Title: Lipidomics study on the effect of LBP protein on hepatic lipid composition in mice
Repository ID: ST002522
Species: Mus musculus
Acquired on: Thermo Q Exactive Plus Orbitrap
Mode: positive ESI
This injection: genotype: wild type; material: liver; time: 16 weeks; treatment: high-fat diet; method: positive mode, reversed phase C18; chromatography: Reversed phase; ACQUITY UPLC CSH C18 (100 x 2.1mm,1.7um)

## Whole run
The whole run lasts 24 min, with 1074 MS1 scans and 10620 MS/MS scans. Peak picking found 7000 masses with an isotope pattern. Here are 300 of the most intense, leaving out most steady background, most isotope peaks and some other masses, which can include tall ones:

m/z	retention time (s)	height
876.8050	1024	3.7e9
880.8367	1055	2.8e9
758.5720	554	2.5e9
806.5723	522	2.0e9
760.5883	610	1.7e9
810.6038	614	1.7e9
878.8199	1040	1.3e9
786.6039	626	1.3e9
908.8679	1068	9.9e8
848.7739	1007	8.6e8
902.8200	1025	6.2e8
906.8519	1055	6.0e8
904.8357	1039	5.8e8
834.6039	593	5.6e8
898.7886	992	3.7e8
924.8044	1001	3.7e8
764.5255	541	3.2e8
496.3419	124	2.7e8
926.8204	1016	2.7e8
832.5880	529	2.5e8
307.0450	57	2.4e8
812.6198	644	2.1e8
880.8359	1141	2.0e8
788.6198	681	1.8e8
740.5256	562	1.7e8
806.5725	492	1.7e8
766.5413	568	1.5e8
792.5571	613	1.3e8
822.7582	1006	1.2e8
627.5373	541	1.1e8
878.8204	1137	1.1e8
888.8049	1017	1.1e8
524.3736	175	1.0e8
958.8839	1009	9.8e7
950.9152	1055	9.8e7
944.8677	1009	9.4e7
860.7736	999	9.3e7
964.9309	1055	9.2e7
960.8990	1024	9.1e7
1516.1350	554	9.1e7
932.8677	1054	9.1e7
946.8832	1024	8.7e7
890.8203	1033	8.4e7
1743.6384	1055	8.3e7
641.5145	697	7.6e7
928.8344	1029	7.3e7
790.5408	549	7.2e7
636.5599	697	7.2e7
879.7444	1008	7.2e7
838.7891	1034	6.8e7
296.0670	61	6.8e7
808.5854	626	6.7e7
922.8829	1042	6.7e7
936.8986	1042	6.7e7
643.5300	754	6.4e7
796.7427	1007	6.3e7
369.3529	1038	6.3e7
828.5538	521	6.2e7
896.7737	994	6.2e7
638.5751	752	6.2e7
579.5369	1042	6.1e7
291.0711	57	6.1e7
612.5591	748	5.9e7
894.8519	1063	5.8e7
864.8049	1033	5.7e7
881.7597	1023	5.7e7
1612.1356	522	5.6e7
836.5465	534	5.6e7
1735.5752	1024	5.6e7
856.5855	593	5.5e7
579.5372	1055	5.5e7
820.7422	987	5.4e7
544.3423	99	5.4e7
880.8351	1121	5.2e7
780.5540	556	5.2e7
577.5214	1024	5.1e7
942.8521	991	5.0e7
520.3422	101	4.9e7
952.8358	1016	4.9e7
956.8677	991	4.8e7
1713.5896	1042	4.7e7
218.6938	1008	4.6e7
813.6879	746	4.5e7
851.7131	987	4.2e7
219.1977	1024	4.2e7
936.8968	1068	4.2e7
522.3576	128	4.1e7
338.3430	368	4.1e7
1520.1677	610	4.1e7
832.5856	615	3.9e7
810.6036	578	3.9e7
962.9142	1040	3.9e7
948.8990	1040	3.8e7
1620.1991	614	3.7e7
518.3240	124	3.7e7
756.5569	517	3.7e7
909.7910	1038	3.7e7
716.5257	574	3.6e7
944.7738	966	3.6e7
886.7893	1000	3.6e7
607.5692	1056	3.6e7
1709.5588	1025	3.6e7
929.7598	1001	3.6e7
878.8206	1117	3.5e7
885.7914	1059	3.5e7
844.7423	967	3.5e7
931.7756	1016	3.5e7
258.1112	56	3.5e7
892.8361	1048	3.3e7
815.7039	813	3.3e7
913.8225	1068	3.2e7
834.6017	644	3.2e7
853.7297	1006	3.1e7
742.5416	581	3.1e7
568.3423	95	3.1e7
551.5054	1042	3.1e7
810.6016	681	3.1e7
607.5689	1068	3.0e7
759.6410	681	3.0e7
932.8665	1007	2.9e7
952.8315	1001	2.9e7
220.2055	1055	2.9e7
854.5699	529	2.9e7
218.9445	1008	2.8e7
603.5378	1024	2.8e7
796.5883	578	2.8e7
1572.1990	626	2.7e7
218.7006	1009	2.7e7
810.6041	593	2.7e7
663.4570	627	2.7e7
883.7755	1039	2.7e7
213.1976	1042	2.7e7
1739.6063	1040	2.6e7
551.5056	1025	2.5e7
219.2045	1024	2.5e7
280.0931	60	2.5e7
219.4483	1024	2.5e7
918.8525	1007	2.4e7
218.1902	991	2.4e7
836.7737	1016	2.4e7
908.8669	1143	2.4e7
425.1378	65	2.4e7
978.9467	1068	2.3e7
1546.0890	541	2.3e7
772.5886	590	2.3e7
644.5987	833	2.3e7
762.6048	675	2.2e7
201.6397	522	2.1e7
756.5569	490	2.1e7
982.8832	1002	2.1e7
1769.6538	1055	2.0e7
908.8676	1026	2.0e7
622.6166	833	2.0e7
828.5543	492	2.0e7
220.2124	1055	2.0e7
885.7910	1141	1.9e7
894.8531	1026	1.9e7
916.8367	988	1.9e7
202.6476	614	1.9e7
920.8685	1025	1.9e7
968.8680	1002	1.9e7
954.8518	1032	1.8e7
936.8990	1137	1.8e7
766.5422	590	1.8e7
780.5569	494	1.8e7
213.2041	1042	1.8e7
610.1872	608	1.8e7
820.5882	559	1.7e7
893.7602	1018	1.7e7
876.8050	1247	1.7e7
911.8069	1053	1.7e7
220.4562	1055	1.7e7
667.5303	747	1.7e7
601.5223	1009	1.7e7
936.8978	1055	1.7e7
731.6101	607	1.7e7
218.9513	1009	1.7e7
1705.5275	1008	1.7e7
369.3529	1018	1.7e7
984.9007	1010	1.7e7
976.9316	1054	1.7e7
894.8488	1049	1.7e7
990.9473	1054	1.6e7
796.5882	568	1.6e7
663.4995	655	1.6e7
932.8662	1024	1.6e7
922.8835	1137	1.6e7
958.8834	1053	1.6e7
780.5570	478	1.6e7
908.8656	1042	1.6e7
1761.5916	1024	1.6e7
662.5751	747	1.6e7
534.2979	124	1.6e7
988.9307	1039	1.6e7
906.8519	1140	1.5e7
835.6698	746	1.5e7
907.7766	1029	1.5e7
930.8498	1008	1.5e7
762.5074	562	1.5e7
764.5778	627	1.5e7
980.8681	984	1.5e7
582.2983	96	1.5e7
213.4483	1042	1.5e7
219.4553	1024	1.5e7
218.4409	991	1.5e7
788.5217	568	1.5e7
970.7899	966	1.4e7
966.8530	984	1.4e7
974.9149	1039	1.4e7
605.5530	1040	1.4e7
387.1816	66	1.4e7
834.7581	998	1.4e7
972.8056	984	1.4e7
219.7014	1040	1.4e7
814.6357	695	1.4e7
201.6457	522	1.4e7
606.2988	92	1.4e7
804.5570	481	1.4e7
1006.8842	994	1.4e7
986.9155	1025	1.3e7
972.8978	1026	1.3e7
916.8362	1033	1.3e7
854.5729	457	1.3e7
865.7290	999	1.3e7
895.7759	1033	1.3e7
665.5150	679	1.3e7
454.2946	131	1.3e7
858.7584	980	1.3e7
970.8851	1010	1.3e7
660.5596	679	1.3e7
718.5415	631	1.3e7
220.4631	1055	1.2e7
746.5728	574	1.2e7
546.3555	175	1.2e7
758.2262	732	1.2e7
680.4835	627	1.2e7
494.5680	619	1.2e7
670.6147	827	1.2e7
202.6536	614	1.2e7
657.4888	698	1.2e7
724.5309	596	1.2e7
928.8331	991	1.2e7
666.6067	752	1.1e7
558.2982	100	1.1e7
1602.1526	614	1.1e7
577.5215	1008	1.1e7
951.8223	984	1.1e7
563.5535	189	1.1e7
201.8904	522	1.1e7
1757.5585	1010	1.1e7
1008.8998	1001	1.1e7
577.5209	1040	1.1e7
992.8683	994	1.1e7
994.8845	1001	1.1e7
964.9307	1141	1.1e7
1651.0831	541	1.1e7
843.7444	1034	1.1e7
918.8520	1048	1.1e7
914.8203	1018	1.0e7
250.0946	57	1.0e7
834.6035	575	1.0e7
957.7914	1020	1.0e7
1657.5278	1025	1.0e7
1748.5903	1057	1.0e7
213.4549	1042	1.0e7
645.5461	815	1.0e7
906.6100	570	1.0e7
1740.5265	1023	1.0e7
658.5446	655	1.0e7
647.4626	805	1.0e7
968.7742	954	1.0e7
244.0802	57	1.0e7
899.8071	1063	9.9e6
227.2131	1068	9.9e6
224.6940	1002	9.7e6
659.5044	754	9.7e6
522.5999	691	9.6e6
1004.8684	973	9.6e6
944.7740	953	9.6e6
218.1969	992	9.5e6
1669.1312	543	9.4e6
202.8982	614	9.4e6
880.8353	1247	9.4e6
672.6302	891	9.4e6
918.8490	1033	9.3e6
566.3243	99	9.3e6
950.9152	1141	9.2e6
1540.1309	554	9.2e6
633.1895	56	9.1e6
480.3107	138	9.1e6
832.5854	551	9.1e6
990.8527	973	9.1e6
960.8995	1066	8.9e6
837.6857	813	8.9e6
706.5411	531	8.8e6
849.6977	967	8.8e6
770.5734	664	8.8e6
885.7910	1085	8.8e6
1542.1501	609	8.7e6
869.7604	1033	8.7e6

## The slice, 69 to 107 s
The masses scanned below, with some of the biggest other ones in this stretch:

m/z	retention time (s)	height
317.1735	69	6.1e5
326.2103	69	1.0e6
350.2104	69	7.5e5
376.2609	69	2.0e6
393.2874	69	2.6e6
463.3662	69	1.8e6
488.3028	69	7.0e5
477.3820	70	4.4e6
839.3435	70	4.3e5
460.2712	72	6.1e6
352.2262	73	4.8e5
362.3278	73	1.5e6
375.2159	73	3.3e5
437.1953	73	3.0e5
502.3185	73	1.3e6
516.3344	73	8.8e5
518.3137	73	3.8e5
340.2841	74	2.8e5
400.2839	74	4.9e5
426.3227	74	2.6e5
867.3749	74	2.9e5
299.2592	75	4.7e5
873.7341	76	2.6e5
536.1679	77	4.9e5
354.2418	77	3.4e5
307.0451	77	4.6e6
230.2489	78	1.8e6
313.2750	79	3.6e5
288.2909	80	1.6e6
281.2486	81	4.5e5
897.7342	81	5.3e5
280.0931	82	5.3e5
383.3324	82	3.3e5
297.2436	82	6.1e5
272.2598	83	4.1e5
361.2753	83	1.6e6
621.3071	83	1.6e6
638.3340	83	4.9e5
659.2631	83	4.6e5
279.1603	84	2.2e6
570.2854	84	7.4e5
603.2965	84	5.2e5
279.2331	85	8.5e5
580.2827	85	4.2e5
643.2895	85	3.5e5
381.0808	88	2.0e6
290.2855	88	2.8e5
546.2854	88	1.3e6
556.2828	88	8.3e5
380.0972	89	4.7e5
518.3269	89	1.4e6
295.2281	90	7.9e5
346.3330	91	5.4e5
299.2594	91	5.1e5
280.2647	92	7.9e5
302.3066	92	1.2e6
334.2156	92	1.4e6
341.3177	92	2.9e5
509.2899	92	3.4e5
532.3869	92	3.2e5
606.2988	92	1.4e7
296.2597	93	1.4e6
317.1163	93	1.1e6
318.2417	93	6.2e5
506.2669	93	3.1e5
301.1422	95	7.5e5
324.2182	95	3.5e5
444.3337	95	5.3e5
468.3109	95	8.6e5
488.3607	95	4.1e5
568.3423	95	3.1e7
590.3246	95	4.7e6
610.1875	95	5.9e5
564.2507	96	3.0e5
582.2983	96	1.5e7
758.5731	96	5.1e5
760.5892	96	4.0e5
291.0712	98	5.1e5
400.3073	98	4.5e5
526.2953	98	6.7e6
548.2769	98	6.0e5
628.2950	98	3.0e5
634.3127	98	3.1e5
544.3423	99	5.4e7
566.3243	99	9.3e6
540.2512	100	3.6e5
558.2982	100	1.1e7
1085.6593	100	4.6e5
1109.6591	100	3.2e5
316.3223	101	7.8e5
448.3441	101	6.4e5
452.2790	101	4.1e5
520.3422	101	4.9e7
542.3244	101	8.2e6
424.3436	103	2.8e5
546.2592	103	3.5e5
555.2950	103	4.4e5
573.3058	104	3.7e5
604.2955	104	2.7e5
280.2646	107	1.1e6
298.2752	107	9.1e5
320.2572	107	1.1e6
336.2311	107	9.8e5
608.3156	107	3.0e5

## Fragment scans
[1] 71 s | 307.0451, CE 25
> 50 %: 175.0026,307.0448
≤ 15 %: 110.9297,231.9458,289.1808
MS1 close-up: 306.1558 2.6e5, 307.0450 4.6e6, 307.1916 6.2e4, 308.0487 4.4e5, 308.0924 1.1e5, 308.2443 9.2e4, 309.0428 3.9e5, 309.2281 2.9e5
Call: [M+K]+ of C10H12N4O5; a weak lead is Inosine, O=c1nc[nH]c2c1ncn2C1OC(CO)C(O)C1O or something close to it. This ion alone may not settle the call.
Assigned peaks:
307.0448 C10H12KN4O5+ precursor
175.0026 C5H4KN4O+

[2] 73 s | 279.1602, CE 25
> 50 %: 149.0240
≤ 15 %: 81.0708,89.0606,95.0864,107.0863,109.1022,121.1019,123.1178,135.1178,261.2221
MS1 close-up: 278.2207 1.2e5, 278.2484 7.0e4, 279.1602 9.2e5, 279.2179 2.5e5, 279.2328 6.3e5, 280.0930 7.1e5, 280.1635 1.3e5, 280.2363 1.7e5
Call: C16H23O4+; most likely C16H22O4 as [M+H]+. No structure assigned. Class: Benzene and substituted derivatives. The spectrum may be mixed.
Assigned peaks:
149.0240 C8H5O3+
109.1022 C8H13+
95.0864 C7H11+
81.0708 C6H9+

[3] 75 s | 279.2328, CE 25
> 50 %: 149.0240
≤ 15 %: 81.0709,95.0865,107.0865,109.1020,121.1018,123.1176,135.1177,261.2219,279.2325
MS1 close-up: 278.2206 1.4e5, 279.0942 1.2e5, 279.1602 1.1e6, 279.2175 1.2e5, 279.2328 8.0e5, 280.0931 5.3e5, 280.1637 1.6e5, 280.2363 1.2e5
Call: Composition C18H31O2+; not identified further. Much of the strong signal is not assigned to this ion. The spectrum may be mixed.

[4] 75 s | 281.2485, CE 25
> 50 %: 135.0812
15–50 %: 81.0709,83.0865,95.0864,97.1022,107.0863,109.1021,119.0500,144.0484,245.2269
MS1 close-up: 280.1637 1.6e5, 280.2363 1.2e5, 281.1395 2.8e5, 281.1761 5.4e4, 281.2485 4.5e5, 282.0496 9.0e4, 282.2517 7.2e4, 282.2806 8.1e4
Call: Composition C18H33O2+; not identified further.
Assigned peaks:
135.0812 C9H11O+
109.1021 C8H13+
107.0863 C8H11+
97.1022 C7H13+
95.0864 C7H11+
83.0865 C6H11+
81.0709 C6H9+

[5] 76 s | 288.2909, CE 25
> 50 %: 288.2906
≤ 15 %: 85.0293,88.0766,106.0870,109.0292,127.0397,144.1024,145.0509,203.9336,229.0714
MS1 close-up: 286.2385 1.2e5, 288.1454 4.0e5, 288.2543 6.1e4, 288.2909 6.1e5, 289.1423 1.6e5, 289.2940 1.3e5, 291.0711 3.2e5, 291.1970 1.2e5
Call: Composition C17H38NO2+; not identified further.

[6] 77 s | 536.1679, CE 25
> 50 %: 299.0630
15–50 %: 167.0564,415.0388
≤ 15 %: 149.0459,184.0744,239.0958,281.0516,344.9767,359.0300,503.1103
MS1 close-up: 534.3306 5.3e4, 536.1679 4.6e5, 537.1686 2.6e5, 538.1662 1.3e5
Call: Reads as siloxane background ion.

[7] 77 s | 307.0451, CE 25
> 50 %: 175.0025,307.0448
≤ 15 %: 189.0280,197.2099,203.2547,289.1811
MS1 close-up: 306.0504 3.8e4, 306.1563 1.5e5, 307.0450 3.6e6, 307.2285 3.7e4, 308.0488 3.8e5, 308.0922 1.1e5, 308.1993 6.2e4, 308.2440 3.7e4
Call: Formula candidates: C8H12N4O7P+ 0.58. If right, neutral C8H11N4O7P, [M+H]+. Neutral losses: C5H8O4 to 175.0025.

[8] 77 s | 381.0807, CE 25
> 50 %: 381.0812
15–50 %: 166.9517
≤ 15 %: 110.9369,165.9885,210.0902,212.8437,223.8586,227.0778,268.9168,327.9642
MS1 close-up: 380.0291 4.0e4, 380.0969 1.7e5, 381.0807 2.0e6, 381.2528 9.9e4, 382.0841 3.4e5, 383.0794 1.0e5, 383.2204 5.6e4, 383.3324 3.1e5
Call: Reads as inorganic or metal-containing ion.

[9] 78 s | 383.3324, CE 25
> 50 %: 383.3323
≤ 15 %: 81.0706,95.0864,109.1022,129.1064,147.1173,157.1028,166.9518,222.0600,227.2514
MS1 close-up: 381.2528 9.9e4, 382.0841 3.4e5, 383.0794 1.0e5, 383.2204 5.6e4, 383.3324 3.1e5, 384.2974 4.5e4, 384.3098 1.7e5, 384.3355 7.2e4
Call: Best ion formula, uncertain: C27H43O+. Class: Steroids and steroid derivatives.
Assigned peaks:
383.3323 C27H43O+ precursor
157.1028 C12H13+
147.1173 C11H15+
109.1022 C8H13+
95.0864 C7H11+
81.0706 C6H9+
Candidates, with the chance of each:
18% 3,5-cholestadien-7-one, CC(C)CCCC(C)C1CCC2C3C(=O)C=C4C=CCCC4(C)C3CCC12C as [M+H]+
10% 7-Oxocholesterol, CC(C)CCCC(C)C1CCC2C3C(=O)C=C4CC(O)CCC4(C)C3CCC12C as [M+H-H2O]+
9% CC(C)CCCC(C)C1CCC2C3C(C=O)=C4C=CCCC4(C)C3CCC12C as [M+H]+
63% something else

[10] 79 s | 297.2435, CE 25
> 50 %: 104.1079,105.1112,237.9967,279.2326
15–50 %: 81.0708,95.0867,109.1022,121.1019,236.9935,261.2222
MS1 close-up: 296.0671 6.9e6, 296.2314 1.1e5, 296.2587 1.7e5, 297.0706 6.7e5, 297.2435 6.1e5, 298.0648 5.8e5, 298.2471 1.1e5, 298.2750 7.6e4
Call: By mass alone: 121.1019 C9H13+, 109.1022 C8H13+, 104.1079 C5H14NO+, 95.0867 C7H11+, 81.0708 C6H9+. Often a marker: 104.1079 (choline); isomers are possible. The spectrum may be mixed.

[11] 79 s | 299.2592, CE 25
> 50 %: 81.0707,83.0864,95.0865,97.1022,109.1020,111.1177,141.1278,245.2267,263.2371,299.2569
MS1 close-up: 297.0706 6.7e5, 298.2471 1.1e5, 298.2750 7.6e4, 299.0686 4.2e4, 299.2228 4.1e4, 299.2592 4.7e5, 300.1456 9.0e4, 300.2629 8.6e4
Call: By mass alone: 111.1177 C8H15+, 109.1020 C8H13+, 97.1022 C7H13+, 95.0865 C7H11+, 83.0864 C6H11+, 81.0707 C6H9+.

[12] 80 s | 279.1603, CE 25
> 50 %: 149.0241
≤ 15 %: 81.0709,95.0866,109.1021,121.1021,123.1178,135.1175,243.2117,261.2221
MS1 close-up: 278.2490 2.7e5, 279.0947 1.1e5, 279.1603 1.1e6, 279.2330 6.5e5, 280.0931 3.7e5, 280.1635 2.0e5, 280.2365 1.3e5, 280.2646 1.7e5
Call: C16H23O4+; most likely C16H22O4 as [M+H]+. No structure assigned.
Assigned peaks:
149.0241 C8H5O3+
109.1021 C8H13+
95.0866 C7H11+
81.0709 C6H9+

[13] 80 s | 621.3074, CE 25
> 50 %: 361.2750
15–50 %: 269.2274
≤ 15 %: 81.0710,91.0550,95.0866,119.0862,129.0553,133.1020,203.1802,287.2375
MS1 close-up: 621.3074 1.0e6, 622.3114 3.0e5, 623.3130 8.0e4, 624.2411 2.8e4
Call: Composition C29H50O12P+; not identified further.

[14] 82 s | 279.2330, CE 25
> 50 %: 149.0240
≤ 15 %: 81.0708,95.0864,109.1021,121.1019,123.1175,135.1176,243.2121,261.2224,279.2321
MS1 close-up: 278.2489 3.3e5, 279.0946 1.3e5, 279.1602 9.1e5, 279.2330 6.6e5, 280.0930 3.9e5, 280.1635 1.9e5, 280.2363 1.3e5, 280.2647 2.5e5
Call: Composition C18H31O2+; not identified further. Much of the strong signal is not assigned to this ion. The spectrum may be mixed.

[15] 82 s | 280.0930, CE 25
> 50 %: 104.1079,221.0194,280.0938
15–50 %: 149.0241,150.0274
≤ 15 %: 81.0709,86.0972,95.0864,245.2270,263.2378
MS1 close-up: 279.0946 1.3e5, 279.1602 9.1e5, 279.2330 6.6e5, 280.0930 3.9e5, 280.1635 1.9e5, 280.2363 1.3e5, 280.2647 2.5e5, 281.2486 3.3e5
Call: Composition C8H20NNaO6P+; not identified further. The spectrum may be mixed.

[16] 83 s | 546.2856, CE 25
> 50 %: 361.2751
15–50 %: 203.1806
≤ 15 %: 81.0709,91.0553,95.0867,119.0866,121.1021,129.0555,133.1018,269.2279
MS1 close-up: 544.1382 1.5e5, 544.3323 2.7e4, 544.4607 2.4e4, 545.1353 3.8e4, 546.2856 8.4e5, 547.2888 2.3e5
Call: Composition C26H45NO9P+; not identified further.

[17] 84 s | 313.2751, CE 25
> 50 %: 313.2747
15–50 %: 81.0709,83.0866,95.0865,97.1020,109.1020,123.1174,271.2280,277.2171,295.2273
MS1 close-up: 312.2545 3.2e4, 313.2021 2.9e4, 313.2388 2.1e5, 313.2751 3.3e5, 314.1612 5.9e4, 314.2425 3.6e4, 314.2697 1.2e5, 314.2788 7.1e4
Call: Composition C19H37O3+; not identified further.
Assigned peaks:
313.2747 C19H37O3+ precursor
123.1174 C9H15+
109.1020 C8H13+
97.1020 C7H13+
95.0865 C7H11+
83.0866 C6H11+
81.0709 C6H9+

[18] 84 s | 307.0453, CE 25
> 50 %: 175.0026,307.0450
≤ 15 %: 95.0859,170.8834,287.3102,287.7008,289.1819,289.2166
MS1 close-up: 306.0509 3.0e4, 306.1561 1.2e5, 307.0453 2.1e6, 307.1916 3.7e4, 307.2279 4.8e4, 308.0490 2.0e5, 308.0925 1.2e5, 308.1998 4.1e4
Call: Formula candidates: C8H12N4O7P+ 0.46. Neutral losses: C5H8O4 to 175.0026.

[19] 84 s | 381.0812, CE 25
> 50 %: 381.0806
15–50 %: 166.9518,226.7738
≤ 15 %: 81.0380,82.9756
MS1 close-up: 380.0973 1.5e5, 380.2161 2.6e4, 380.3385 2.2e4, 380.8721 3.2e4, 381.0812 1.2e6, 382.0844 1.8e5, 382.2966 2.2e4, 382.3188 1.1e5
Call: Reads as inorganic or metal-containing ion.

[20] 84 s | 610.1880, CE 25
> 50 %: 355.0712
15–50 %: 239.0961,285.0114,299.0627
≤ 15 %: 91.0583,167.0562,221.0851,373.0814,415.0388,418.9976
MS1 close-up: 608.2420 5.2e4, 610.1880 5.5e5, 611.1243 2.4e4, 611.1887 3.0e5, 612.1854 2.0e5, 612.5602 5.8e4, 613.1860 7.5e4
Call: Reads as siloxane background ion.

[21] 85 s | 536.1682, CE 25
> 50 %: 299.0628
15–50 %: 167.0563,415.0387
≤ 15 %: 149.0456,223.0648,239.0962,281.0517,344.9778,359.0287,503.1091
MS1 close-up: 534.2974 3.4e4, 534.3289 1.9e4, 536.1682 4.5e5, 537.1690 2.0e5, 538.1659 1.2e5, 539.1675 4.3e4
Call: Reads as siloxane background ion.

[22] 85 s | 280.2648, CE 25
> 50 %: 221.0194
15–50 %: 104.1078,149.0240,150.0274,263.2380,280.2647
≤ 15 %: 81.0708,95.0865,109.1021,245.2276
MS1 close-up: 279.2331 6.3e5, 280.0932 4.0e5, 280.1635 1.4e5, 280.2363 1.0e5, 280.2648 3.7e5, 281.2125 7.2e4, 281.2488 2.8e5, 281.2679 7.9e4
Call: Best ion formula, uncertain: C18H34NO+. The spectrum may be mixed.

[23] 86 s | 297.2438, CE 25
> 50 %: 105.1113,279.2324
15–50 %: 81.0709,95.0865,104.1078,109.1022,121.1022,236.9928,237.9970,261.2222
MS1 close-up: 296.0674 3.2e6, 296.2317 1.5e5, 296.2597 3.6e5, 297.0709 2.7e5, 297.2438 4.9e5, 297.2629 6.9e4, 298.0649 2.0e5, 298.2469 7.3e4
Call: Best ion formula, uncertain: C18H33O3+.

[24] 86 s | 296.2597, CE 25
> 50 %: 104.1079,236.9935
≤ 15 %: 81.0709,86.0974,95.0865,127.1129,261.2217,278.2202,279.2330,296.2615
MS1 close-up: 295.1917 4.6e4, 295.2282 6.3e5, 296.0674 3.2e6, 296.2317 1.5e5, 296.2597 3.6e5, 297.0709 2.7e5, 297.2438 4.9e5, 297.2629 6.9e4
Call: Composition C18H34NO2+; not identified further.

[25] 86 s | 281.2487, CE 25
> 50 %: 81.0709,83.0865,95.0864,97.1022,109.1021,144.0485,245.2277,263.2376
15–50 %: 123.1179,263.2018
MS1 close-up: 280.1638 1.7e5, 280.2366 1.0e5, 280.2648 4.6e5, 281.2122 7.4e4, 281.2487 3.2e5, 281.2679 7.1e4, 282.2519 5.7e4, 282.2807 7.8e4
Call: Composition C18H33O2+; not identified further. Class: Fatty Acyls. The spectrum may be mixed.
Assigned peaks:
245.2277 C18H29+ loss of 2 H2O
123.1179 C9H15+
109.1021 C8H13+
97.1022 C7H13+
95.0864 C7H11+
83.0865 C6H11+
81.0709 C6H9+

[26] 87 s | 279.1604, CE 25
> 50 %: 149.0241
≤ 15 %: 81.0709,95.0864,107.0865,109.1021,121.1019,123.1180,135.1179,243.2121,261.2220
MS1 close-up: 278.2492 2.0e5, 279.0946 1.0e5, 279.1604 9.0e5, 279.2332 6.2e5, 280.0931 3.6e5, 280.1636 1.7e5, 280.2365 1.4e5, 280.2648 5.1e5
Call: C16H23O4+; most likely C16H22O4 as [M+H]+. No structure assigned. Class: Benzene and substituted derivatives.
Assigned peaks:
149.0241 C8H5O3+
109.1021 C8H13+
95.0864 C7H11+
81.0709 C6H9+

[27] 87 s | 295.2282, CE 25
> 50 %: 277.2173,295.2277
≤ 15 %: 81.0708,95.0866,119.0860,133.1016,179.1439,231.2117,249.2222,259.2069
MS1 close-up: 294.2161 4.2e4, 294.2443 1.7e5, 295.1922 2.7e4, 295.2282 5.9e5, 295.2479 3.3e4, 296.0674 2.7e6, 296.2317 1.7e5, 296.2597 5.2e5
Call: C18H31O3+; most likely C18H30O3 as [M+H]+. No structure assigned.

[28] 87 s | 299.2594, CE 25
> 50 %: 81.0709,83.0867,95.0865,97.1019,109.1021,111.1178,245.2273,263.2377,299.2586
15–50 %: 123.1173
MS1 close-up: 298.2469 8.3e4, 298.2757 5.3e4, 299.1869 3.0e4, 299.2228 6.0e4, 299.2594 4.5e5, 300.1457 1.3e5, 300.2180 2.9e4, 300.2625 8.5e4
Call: Formula candidates: C18H35O3+ 0.91. If C18H35O3+: assigned product ions: 123.1173 C9H15+, 111.1178 C8H15+, 109.1021 C8H13+, 97.1019 C7H13+, 95.0865 C7H11+, 83.0867 C6H11+, 81.0709 C6H9+. Neutral losses: 3 H2O to 245.2273.

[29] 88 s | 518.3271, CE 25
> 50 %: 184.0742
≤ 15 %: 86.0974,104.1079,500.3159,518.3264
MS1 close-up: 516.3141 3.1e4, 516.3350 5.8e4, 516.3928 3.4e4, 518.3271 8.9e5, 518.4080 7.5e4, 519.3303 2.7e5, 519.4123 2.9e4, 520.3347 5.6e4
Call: LPC 18:3, C26H48NO7P, [M+H]+; lysophosphatidylcholine by its class-specific fragments.
Assigned peaks:
518.3264 C26H49NO7P+ precursor
184.0742 C5H15NO4P+
104.1079 C5H14NO+

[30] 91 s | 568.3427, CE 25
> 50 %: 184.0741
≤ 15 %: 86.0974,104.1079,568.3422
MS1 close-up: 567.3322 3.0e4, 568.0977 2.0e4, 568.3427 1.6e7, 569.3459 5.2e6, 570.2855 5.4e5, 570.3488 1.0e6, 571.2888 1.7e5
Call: Level 3: LPC 22:6 | C30H50NO7P | [M+H]+. The chain is known only by its carbons and double bonds.
Assigned peaks:
568.3422 C30H51NO7P+ precursor
184.0741 C5H15NO4P+

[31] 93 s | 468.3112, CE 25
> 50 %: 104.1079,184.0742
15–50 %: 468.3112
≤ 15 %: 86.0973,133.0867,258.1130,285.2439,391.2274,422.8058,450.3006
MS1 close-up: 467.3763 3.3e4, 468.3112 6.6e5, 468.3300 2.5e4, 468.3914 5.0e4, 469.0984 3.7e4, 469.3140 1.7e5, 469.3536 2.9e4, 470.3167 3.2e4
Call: LPC 14:0, C22H46NO7P, [M+H]+; lysophosphatidylcholine by its class-specific fragments.
Assigned peaks:
468.3112 C22H47NO7P+ precursor
450.3006 C22H45NO6P+ loss of H2O
184.0742 C5H15NO4P+
104.1079 C5H14NO+
86.0973 C5H12N+

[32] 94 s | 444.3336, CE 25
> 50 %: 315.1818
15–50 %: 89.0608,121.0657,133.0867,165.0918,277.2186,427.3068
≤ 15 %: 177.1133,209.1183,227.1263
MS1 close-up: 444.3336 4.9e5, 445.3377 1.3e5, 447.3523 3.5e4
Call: Likely CC(C)(C)CC(C)(C)c1ccc(OCCOCCOCCOCCOCCO)cc1 (C24H42O6, [M+NH4]+). Class: Benzene and substituted derivatives.
Assigned peaks:
315.1818 C16H27O6+ (*c1ccc(OCCOCCOCCOCCOCCO)cc1)
209.1183 C12H17O3+
165.0918 C10H13O2+
121.0657 C8H9O+
Candidates for C24H42O6 [M+NH4]+, with the chance of each:
76% CC(C)(C)CC(C)(C)c1ccc(OCCOCCOCCOCCOCCO)cc1
24% something else

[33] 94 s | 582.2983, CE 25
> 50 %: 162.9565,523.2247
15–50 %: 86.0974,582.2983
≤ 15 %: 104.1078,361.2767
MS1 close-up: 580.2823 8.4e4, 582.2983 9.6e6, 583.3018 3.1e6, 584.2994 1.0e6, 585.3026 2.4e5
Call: C28H50KNO7P+; most likely C28H50NO7P as [M+K]+. No structure assigned.
Assigned peaks:
582.2983 C28H50KNO7P+ precursor
523.2247 C25H41KO7P+ loss of C3H9N
162.9565 C2H5KO4P+
104.1078 C5H14NO+
86.0974 C5H12N+

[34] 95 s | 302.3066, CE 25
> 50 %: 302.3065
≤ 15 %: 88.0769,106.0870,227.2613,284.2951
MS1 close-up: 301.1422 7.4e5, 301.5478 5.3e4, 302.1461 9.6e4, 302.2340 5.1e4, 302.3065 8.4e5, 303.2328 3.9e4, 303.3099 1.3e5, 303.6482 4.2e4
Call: C18H40NO2+; most likely C18H39NO2 as [M+H]+. No structure assigned.

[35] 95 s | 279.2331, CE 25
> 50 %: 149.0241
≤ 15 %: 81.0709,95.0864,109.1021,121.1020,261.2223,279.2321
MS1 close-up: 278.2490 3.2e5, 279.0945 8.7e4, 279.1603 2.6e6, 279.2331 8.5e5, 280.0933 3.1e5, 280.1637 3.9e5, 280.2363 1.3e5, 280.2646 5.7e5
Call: Composition C18H31O2+; not identified further. Much of the strong signal is not assigned to this ion. The spectrum may be mixed.

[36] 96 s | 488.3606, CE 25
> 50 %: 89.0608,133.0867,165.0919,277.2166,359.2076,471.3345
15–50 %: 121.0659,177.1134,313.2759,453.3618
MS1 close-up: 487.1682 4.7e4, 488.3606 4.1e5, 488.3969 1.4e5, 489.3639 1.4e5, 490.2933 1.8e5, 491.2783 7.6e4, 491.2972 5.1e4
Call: Composition C26H50NO7+; not identified further. Class: Benzene and substituted derivatives.
Assigned peaks:
471.3345 C26H47O7+ loss of NH3
313.2759 C19H37O3+
165.0919 C10H13O2+
121.0659 C8H9O+

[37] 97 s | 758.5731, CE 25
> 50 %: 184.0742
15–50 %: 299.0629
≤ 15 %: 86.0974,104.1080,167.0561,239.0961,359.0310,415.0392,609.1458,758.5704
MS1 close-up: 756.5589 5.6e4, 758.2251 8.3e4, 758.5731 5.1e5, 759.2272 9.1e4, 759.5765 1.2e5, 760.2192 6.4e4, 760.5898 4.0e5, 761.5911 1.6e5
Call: C42H81NO8P+; most likely C42H80NO8P as [M+H]+. No structure assigned. Class: Glycerophospholipids.
Assigned peaks:
758.5704 C42H81NO8P+ precursor
184.0742 C5H15NO4P+
104.1080 C5H14NO+
86.0974 C5H12N+

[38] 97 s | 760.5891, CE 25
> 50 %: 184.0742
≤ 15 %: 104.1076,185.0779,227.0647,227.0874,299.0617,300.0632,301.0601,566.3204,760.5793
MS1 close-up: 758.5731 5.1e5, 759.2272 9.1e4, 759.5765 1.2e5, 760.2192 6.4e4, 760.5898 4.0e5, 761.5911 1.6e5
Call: PC 34:1, C42H82NO8P, [M+H]+; phosphatidylcholine by its class-specific fragments.
Assigned peaks:
227.0874 C18H11+
184.0742 C5H15NO4P+
104.1076 C5H14NO+

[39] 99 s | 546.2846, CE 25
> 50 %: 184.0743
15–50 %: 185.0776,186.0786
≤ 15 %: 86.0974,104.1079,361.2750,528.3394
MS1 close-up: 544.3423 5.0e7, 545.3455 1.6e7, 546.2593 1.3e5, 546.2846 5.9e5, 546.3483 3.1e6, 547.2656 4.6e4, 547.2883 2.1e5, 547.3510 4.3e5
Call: A weak lead: LPS 20:4, C26H44NO9P, [M+H]+. The spectrum may be mixed.
Assigned peaks:
184.0743 C5H15NO4P+
104.1079 C5H14NO+
86.0974 C5H12N+

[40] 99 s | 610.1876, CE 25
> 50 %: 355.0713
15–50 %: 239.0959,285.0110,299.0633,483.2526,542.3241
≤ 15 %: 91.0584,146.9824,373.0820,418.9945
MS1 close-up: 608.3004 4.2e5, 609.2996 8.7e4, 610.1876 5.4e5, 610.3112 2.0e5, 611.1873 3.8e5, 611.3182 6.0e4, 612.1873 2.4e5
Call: Reads as siloxane background ion. This scan alone may not settle the call.

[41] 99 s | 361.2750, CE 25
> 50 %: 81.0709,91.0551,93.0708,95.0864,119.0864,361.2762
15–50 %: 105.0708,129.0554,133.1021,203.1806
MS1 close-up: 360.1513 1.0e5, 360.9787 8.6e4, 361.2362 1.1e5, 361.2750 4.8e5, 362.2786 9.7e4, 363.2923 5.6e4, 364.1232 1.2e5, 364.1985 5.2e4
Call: Composition C23H37O3+; not identified further.
Assigned peaks:
361.2762 C23H37O3+ precursor
203.1806 C15H23+
133.1021 C10H13+
129.0554 C6H9O3+
119.0864 C9H11+
105.0708 C8H9+
95.0864 C7H11+
93.0708 C7H9+
91.0551 C7H7+
81.0709 C6H9+

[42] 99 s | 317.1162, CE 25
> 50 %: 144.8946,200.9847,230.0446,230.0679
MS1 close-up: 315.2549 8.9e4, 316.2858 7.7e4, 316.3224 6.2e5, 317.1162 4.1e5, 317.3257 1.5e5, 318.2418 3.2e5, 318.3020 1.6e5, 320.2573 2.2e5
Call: Composition C16H22KO4+; not identified further. This ion alone may not settle the call.

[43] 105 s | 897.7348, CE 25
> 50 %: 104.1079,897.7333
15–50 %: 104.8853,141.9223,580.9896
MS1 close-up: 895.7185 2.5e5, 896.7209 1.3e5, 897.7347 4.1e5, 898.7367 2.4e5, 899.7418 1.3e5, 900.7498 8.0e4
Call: Composition C55H102KO6+; not identified further. This ion alone may not settle the call. Much of the strong signal is not assigned to this ion.

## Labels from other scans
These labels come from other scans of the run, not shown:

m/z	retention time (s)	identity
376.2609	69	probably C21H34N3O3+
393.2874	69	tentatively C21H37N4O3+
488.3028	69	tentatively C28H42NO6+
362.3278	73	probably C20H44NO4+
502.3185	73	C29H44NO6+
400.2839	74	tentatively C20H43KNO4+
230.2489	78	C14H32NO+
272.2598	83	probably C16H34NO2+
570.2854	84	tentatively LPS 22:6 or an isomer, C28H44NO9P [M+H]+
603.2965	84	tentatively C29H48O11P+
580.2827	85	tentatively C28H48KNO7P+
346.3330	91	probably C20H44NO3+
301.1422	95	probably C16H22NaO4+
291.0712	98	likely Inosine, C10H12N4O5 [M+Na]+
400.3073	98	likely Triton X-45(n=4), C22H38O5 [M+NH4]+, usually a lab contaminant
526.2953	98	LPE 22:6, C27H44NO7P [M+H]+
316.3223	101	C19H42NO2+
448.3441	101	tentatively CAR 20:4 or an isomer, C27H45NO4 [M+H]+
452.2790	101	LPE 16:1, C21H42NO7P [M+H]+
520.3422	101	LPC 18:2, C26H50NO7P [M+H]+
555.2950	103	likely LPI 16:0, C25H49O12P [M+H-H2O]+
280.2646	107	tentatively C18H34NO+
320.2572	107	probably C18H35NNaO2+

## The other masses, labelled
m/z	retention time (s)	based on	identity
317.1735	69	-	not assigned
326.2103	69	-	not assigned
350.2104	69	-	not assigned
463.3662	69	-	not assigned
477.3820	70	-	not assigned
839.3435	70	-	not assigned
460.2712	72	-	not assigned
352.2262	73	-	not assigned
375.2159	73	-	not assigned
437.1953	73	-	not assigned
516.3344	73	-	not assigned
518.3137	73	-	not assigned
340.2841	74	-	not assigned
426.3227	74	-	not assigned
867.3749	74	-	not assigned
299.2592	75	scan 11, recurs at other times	not assigned (perhaps background, or a peak's tail)
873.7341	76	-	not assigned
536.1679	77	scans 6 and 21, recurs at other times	probably a siloxane background ion (perhaps background, or a peak's tail)
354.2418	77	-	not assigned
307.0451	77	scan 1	tentatively Inosine or an isomer, C10H12N4O5 [M+K]+
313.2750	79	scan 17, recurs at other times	C19H37O3+ (perhaps background, or a peak's tail)
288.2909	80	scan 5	probably C17H38NO2+
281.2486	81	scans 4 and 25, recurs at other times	C18H33O2+ (perhaps background, or a peak's tail)
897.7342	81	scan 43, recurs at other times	probably C55H102KO6+ (the spectrum may be mixed) (perhaps background, or a peak's tail)
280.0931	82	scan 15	probably C8H20NNaO6P+ (the spectrum may be mixed)
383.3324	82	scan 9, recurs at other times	tentatively C27H43O+ (perhaps background, or a peak's tail)
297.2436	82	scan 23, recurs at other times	tentatively C18H33O3+ (perhaps background, or a peak's tail)
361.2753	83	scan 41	C23H37O3+
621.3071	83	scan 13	probably C29H50O12P+, which with 643.2895, 638.3340 and 659.2631 fits [M+H]+ of C29H49O12P
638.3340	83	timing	probably [M+NH4]+ of the molecule that gives 621.3071 (C29H49O12P)
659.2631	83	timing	probably [M+K]+ of the molecule that gives 621.3071 (C29H49O12P)
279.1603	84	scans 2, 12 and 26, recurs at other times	probably C16H22O4 [M+H]+ (the spectrum may be mixed) (perhaps background, or a peak's tail)
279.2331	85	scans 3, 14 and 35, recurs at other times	probably C18H31O2+ (the spectrum may be mixed) (perhaps background, or a peak's tail)
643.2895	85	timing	probably [M+Na]+ of the molecule that gives 621.3071 (C29H49O12P)
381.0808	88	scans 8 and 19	probably an inorganic or metal-containing ion
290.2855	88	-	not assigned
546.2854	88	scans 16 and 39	tentatively LPS 20:4, C26H44NO9P [M+H]+ (the spectrum may be mixed)
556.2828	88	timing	probably [M+K]+ of the molecule that gives 518.3269 (LPC 18:3)
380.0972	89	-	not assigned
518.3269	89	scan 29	LPC 18:3, C26H48NO7P [M+H]+
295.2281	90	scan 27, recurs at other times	probably C18H30O3 [M+H]+ (perhaps background, or a peak's tail)
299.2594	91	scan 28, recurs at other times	not assigned (perhaps background, or a peak's tail)
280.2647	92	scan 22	tentatively C18H34NO+ (the spectrum may be mixed)
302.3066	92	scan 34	probably C18H39NO2 [M+H]+
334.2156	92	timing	probably [M+K]+ of the molecule that gives 296.2597 (C18H33NO2)
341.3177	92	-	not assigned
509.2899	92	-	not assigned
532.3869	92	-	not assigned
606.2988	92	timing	probably [M+K]+ of the molecule that gives 568.3423 (LPC 22:6)
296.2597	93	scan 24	C18H34NO2+, which with 318.2417 and 334.2156 fits [M+H]+ of C18H33NO2
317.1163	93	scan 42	probably C16H22KO4+
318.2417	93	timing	probably [M+Na]+ of the molecule that gives 296.2597 (C18H33NO2)
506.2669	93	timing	probably [M+K]+ of the molecule that gives 468.3109 (LPC 14:0)
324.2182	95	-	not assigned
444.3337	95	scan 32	likely CC(C)(C)CC(C)(C)c1ccc(OCCOCCOCCOCCOCCO)cc1, C24H42O6 [M+NH4]+, usually a lab contaminant
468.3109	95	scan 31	LPC 14:0, C22H46NO7P [M+H]+
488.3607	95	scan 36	C26H50NO7+
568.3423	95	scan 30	LPC 22:6, C30H50NO7P [M+H]+
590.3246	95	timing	probably [M+Na]+ of the molecule that gives 568.3423 (LPC 22:6)
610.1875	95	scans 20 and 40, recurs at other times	probably a siloxane background ion (perhaps background, or a peak's tail)
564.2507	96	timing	probably [M+K]+ of the molecule that gives 526.2953 (LPE 22:6)
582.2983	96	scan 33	probably C28H50NO7P [M+K]+
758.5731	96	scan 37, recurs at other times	probably C42H80NO8P [M+H]+ (perhaps background, or a peak's tail)
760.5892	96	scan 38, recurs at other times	PC 34:1, C42H82NO8P [M+H]+ (perhaps background, or a peak's tail)
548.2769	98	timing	probably [M+Na]+ of the molecule that gives 526.2953 (LPE 22:6)
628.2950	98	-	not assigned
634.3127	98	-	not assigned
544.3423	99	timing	probably [M+H]+ of the molecule that gives 582.2983 (C28H50NO7P)
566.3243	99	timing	probably [M+Na]+ of the molecule that gives 582.2983 (C28H50NO7P)
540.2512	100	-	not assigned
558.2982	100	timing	probably [M+K]+ of the molecule that gives 520.3422 (LPC 18:2)
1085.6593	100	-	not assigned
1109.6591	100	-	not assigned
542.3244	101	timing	probably [M+Na]+ of the molecule that gives 520.3422 (LPC 18:2)
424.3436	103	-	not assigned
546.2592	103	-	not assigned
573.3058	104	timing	probably [M+H]+ of the molecule that gives 555.2950 (likely LPI 16:0)
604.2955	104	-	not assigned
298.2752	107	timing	probably [M+H]+ of the molecule that gives 320.2572 (C18H35NO2)
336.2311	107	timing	probably [M+K]+ of the molecule that gives 320.2572 (C18H35NO2)
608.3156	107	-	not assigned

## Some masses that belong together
- At 83 s, 4 masses probably come from one molecule, C29H49O12P: 621.3071 [M+H]+, 643.2895 [M+Na]+, 638.3340 [M+NH4]+ and 659.2631 [M+K]+.
- At 89 s, 2 masses probably come from one molecule, LPC 18:3 (C26H48NO7P): 518.3269 [M+H]+ and 556.2828 [M+K]+.
- At 93 s, 3 masses probably come from one molecule, C18H33NO2: 296.2597 [M+H]+, 318.2417 [M+Na]+ and 334.2156 [M+K]+.
- At 95 s, 3 masses probably come from one molecule, LPC 22:6 (C30H50NO7P): 568.3423 [M+H]+, 590.3246 [M+Na]+ and 606.2988 [M+K]+.
- At 95 s, 2 masses probably come from one molecule, LPC 14:0 (C22H46NO7P): 468.3109 [M+H]+ and 506.2669 [M+K]+.
- At 96 s, 3 masses probably come from one molecule, C28H50NO7P: 582.2983 [M+K]+, 544.3423 [M+H]+ and 566.3243 [M+Na]+.
- At 98 s, 3 masses probably come from one molecule, LPE 22:6 (C27H44NO7P): 526.2953 [M+H]+, 548.2769 [M+Na]+ and 564.2507 [M+K]+.
- At 101 s, 3 masses probably come from one molecule, LPC 18:2 (C26H50NO7P): 520.3422 [M+H]+, 542.3244 [M+Na]+ and 558.2982 [M+K]+.
- At 103 s, 2 masses probably come from one molecule, likely LPI 16:0 (C25H49O12P): 555.2950 [M+H-H2O]+ and 573.3058 [M+H]+.
- At 107 s, 3 masses probably come from one molecule, C18H35NO2: 320.2572 [M+Na]+, 298.2752 [M+H]+ and 336.2311 [M+K]+.